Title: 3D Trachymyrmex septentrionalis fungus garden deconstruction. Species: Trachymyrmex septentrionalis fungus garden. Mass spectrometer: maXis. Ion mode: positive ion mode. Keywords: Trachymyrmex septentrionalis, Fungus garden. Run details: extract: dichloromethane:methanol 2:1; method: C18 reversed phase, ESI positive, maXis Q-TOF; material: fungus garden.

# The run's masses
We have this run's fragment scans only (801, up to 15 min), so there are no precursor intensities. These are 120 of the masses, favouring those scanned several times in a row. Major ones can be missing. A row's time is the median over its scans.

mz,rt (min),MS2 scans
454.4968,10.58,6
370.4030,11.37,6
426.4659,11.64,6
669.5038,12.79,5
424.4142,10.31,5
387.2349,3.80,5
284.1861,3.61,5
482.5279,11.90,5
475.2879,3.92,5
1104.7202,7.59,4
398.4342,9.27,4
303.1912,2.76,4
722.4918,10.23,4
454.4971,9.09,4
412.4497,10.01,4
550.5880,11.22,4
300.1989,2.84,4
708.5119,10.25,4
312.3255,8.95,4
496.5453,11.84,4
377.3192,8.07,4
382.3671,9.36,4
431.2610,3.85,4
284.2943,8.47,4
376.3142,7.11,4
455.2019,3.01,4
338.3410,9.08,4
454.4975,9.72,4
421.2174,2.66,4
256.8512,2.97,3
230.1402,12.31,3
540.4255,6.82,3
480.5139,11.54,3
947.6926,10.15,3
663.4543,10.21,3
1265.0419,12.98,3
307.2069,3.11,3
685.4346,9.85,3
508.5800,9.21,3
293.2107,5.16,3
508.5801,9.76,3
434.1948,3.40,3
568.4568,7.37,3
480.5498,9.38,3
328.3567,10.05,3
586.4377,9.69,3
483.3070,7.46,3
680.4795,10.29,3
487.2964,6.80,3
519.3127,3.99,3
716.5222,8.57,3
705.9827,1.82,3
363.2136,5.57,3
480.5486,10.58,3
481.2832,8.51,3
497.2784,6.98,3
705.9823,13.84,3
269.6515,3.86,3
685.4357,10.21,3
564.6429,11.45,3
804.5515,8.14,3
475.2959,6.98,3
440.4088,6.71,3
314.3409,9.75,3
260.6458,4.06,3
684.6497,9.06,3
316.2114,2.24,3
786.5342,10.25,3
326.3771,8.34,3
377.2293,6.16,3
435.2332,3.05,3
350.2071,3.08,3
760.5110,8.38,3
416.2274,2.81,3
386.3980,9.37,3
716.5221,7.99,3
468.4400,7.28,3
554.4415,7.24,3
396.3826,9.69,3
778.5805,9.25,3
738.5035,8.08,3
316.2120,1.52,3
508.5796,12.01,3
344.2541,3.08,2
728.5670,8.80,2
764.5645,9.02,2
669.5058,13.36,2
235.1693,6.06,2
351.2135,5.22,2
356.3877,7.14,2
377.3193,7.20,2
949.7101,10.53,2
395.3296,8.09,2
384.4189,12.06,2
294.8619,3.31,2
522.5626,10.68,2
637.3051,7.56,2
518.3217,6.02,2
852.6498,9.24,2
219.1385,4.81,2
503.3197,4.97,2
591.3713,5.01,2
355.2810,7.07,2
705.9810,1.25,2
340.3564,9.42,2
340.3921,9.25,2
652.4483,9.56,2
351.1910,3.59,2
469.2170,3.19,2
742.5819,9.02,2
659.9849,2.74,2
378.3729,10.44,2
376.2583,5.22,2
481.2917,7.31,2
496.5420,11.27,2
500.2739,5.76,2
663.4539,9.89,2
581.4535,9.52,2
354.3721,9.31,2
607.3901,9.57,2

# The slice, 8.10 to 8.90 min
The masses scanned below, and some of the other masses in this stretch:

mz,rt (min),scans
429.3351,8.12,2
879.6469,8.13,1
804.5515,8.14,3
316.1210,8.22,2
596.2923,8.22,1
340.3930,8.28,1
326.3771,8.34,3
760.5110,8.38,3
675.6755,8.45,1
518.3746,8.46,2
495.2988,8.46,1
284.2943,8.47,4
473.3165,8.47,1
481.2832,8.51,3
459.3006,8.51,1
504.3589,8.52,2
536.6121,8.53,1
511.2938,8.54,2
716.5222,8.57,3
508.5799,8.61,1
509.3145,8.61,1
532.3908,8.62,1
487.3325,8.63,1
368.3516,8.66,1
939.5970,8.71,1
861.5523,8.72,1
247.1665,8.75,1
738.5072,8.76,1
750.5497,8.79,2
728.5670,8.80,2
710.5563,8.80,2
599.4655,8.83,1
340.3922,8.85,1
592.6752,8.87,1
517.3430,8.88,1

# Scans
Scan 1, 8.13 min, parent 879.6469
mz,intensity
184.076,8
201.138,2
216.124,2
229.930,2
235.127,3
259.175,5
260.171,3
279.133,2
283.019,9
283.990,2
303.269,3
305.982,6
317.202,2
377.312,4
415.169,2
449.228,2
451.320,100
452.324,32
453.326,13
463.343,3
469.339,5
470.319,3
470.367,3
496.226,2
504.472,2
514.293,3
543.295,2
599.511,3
Tentative composition C56H88NaO6+. This ion alone may not settle the call. (p = 0.61)

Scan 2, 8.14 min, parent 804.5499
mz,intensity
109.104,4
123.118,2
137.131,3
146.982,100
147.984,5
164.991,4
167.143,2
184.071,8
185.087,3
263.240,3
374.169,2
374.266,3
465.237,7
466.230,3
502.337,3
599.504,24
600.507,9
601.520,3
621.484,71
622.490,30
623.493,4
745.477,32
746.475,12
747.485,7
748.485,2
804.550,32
Assigned ions: 746.475 C40H70NNaO8P+, 745.477 C41H71NaO8P+, 146.982 C2H5NaO4P+. A weak lead: PC 36:4, C44H80NO8P, [M+Na]+. (p = 0.59)

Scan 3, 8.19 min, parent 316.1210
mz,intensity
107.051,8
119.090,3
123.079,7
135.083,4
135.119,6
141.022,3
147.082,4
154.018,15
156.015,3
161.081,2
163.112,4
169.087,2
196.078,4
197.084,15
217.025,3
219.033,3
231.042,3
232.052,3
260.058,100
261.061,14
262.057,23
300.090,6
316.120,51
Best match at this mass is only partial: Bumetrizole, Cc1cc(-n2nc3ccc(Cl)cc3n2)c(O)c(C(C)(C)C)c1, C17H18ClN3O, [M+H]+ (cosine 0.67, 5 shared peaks). No confident formula.

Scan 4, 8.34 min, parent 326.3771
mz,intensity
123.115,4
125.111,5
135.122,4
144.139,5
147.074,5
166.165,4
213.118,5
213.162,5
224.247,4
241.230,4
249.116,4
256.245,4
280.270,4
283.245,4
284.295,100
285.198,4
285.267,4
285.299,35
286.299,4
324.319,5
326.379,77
Tentative composition C22H48N+. This scan alone may not settle the call.

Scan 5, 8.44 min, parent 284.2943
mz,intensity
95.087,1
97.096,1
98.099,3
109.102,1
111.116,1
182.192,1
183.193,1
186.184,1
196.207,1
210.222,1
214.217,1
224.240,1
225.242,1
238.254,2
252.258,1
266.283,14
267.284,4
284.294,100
The ion is C18H38NO+. This scan alone may not settle the call.

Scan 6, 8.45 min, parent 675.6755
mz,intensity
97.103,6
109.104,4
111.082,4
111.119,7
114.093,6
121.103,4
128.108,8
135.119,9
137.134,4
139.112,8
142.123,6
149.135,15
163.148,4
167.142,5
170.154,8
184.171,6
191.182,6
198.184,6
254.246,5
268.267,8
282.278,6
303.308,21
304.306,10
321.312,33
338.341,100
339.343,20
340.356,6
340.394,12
The ion is C44H87N2O2+. This scan alone may not settle the call. (p = 0.97)

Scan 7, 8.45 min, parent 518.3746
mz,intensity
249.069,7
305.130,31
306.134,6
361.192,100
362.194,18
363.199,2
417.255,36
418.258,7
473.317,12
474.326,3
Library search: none. Candidate ion formulas, none certain: C31H53NO3P+ 0.09. Neutral losses: C2H7N to 473.317.

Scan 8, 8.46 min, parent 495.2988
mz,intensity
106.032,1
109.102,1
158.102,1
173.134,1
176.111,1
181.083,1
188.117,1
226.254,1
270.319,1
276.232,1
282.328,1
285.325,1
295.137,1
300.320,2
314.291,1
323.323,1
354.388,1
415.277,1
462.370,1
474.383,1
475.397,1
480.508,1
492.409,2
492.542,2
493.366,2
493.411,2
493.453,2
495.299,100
Tentative composition C29H45NaO3P+. This ion alone may not settle the call.

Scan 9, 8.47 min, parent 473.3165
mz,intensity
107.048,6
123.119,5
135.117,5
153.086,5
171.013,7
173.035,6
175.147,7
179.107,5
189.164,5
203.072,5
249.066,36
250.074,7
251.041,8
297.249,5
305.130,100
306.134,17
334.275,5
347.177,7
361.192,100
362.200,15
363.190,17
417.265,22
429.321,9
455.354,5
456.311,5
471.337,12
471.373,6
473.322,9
C29H46O3P+; most likely C29H45O3P as [M+H]+. No structure assigned. (p = 0.86). Class: Benzene and substituted derivatives. This scan alone may not settle the call.
Structure candidates for C29H45O3P [M+H]+, most likely first:
bis(2,4-ditert-butylphenyl) methyl phosphite, COP(Oc1ccc(C(C)(C)C)cc1C(C)(C)C)Oc1ccc(C(C)(C)C)cc1C(C)(C)C, p=24%
CC(C)(C)c1ccc(OP(C)(=O)Oc2ccc(C(C)(C)C)cc2C(C)(C)C)c(C(C)(C)C)c1, p=7%
Cc1cc(C(C)(C)C)c(OP(O)Oc2ccc(C(C)(C)C)cc2C(C)(C)C)c(C(C)(C)C)c1, p=3%
other, p=66%

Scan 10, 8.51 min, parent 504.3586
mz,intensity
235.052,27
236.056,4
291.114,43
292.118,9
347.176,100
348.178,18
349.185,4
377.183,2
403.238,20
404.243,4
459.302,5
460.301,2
[M+NH4]+ of C30H47O3P; best candidate, uncertain: bis(2,4-ditert-butylphenyl) ethyl phosphite, CCOP(Oc1ccc(C(C)(C)C)cc1C(C)(C)C)Oc1ccc(C(C)(C)C)cc1C(C)(C)C. This scan alone may not settle the call. (p = 0.58).
Structure candidates for C30H47O3P [M+NH4]+, most likely first:
bis(2,4-ditert-butylphenyl) ethyl phosphite, CCOP(Oc1ccc(C(C)(C)C)cc1C(C)(C)C)Oc1ccc(C(C)(C)C)cc1C(C)(C)C, p=58%
other, p=42%

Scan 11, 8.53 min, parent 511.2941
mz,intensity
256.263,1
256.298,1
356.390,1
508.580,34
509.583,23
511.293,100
The ion is C29H45NaO4P+. This ion alone may not settle the call.

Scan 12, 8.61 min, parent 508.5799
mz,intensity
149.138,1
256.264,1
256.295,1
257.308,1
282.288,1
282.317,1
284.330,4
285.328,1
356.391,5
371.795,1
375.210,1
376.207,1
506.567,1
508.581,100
The ion is C35H74N+. This scan alone may not settle the call.

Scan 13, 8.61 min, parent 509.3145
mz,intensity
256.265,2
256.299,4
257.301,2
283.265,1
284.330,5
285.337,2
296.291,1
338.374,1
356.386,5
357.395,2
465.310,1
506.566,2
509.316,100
The ion is C30H47NaO3P+. This ion alone may not settle the call.

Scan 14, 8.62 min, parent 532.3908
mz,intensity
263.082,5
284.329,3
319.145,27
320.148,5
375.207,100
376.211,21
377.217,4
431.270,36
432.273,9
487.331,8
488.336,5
Tentative composition C32H55NO3P+. This scan alone may not settle the call.

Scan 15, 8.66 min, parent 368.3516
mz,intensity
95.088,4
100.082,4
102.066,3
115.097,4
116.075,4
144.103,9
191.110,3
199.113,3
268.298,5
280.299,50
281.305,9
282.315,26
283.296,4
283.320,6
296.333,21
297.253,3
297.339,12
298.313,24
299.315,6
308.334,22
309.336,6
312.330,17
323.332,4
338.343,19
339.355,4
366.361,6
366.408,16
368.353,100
Tentative composition C23H46NO2+. This scan alone may not settle the call. (p = 0.84)

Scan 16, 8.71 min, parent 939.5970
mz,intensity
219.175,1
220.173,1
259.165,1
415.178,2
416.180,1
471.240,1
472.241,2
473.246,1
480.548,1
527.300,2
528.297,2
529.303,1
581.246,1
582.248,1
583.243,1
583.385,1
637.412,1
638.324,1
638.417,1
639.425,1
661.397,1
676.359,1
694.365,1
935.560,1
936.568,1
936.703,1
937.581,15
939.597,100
Tentative composition C56H84NaO10+. This ion alone may not settle the call.

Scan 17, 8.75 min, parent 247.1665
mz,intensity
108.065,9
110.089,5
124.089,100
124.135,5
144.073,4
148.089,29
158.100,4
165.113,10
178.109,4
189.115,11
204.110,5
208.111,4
Tentative composition C12H19N6+. This scan alone may not settle the call. Some main peaks are unassigned, so the spectrum may be mixed.

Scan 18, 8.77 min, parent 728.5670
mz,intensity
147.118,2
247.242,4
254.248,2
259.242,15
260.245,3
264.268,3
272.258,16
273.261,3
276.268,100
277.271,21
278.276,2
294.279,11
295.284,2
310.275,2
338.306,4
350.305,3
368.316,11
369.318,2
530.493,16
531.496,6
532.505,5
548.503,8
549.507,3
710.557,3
[M+H]+ of HexCer 35:2;O3, C41H77NO9. (p = 0.96)

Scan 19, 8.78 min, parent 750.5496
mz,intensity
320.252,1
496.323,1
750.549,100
Appears at about the same time as scan 18, and the two masses fit one molecule, C41H77NO9, as [M+H]+ there and [M+Na]+ here. So this ion is probably C41H77NNaO9+.

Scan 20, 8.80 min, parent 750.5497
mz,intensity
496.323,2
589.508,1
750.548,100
Comes out with scan 18, and together they fit one molecule, C41H77NO9, as [M+H]+ there and [M+Na]+ here. The ion is then C41H77NNaO9+.

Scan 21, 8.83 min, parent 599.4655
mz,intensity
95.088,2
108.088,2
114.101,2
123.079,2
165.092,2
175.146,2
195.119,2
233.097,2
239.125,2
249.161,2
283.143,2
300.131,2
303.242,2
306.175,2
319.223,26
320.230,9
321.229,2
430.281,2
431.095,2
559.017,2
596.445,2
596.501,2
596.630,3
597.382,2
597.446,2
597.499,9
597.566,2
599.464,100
Tentative composition C36H64NaO5+. This scan alone may not settle the call.

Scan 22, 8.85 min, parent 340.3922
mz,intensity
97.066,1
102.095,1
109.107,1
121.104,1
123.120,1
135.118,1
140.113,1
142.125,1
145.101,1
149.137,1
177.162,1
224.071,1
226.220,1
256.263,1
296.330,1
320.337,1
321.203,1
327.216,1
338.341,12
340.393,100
Tentative composition C23H50N+. Possibly formed in the source.

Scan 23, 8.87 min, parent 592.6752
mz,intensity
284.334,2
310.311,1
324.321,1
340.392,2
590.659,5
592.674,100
The ion is C41H86N+.

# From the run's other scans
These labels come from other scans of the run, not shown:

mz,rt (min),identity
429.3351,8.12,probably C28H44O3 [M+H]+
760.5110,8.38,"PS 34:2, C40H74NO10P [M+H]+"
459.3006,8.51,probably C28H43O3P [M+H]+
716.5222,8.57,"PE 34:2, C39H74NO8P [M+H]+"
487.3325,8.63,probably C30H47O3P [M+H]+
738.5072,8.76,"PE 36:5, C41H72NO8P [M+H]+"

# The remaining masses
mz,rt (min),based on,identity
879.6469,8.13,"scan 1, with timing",probably [2M+Na]+ of the molecule that gives 429.3351 (C28H44O3)
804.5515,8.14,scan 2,"tentatively PC 36:4, C44H80NO8P [M+Na]+"
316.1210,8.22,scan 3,no label
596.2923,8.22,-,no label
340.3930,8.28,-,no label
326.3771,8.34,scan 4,tentatively C22H48N+
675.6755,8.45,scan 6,probably C44H87N2O2+
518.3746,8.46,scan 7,no label
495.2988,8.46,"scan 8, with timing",probably [M+Na]+ of the molecule that gives 473.3165 (C29H45O3P)
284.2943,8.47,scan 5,probably C18H38NO+
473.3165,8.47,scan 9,probably C29H45O3P [M+H]+
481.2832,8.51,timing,probably [M+Na]+ of the molecule that gives 459.3006 (C28H43O3P)
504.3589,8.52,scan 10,"tentatively bis(2,4-ditert-butylphenyl) ethyl phosphite, C30H47O3P [M+NH4]+, usually a lab contaminant"
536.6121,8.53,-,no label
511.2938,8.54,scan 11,probably C29H45NaO4P+
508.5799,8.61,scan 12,probably C35H74N+
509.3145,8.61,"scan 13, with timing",probably [M+Na]+ of the molecule that gives 487.3325 (C30H47O3P)
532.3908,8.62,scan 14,tentatively C32H55NO3P+
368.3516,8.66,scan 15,tentatively C23H46NO2+
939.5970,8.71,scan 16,tentatively C56H84NaO10+
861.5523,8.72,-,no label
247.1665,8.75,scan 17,tentatively C12H19N6+ (the spectrum may be mixed)
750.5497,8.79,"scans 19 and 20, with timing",probably [M+Na]+ of the molecule that gives 728.5670 (HexCer 35:2;O3)
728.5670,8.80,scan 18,"HexCer 35:2;O3, C41H77NO9 [M+H]+"
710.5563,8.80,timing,probably [M+H-H2O]+ of the molecule that gives 728.5670 (HexCer 35:2;O3)
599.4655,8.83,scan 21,tentatively C36H64NaO5+
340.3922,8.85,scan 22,tentatively C23H50N+
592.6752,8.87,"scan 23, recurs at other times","probably C41H86N+ (perhaps background, or a peak's tail)"
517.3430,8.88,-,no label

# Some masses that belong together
- At 8.12 min, 2 masses probably come from one molecule, C28H44O3: 429.3351 [M+H]+ and 879.6469 [2M+Na]+.
- At 8.47 min, 2 masses probably come from one molecule, C29H45O3P: 473.3165 [M+H]+ and 495.2988 [M+Na]+.
- At 8.51 min, 2 masses probably come from one molecule, C28H43O3P: 459.3006 [M+H]+ and 481.2832 [M+Na]+.
- At 8.63 min, 2 masses probably come from one molecule, C30H47O3P: 487.3325 [M+H]+ and 509.3145 [M+Na]+.
- At 8.80 min, 3 masses probably come from one molecule, HexCer 35:2;O3 (C41H77NO9): 728.5670 [M+H]+, 750.5497 [M+Na]+ and 710.5563 [M+H-H2O]+.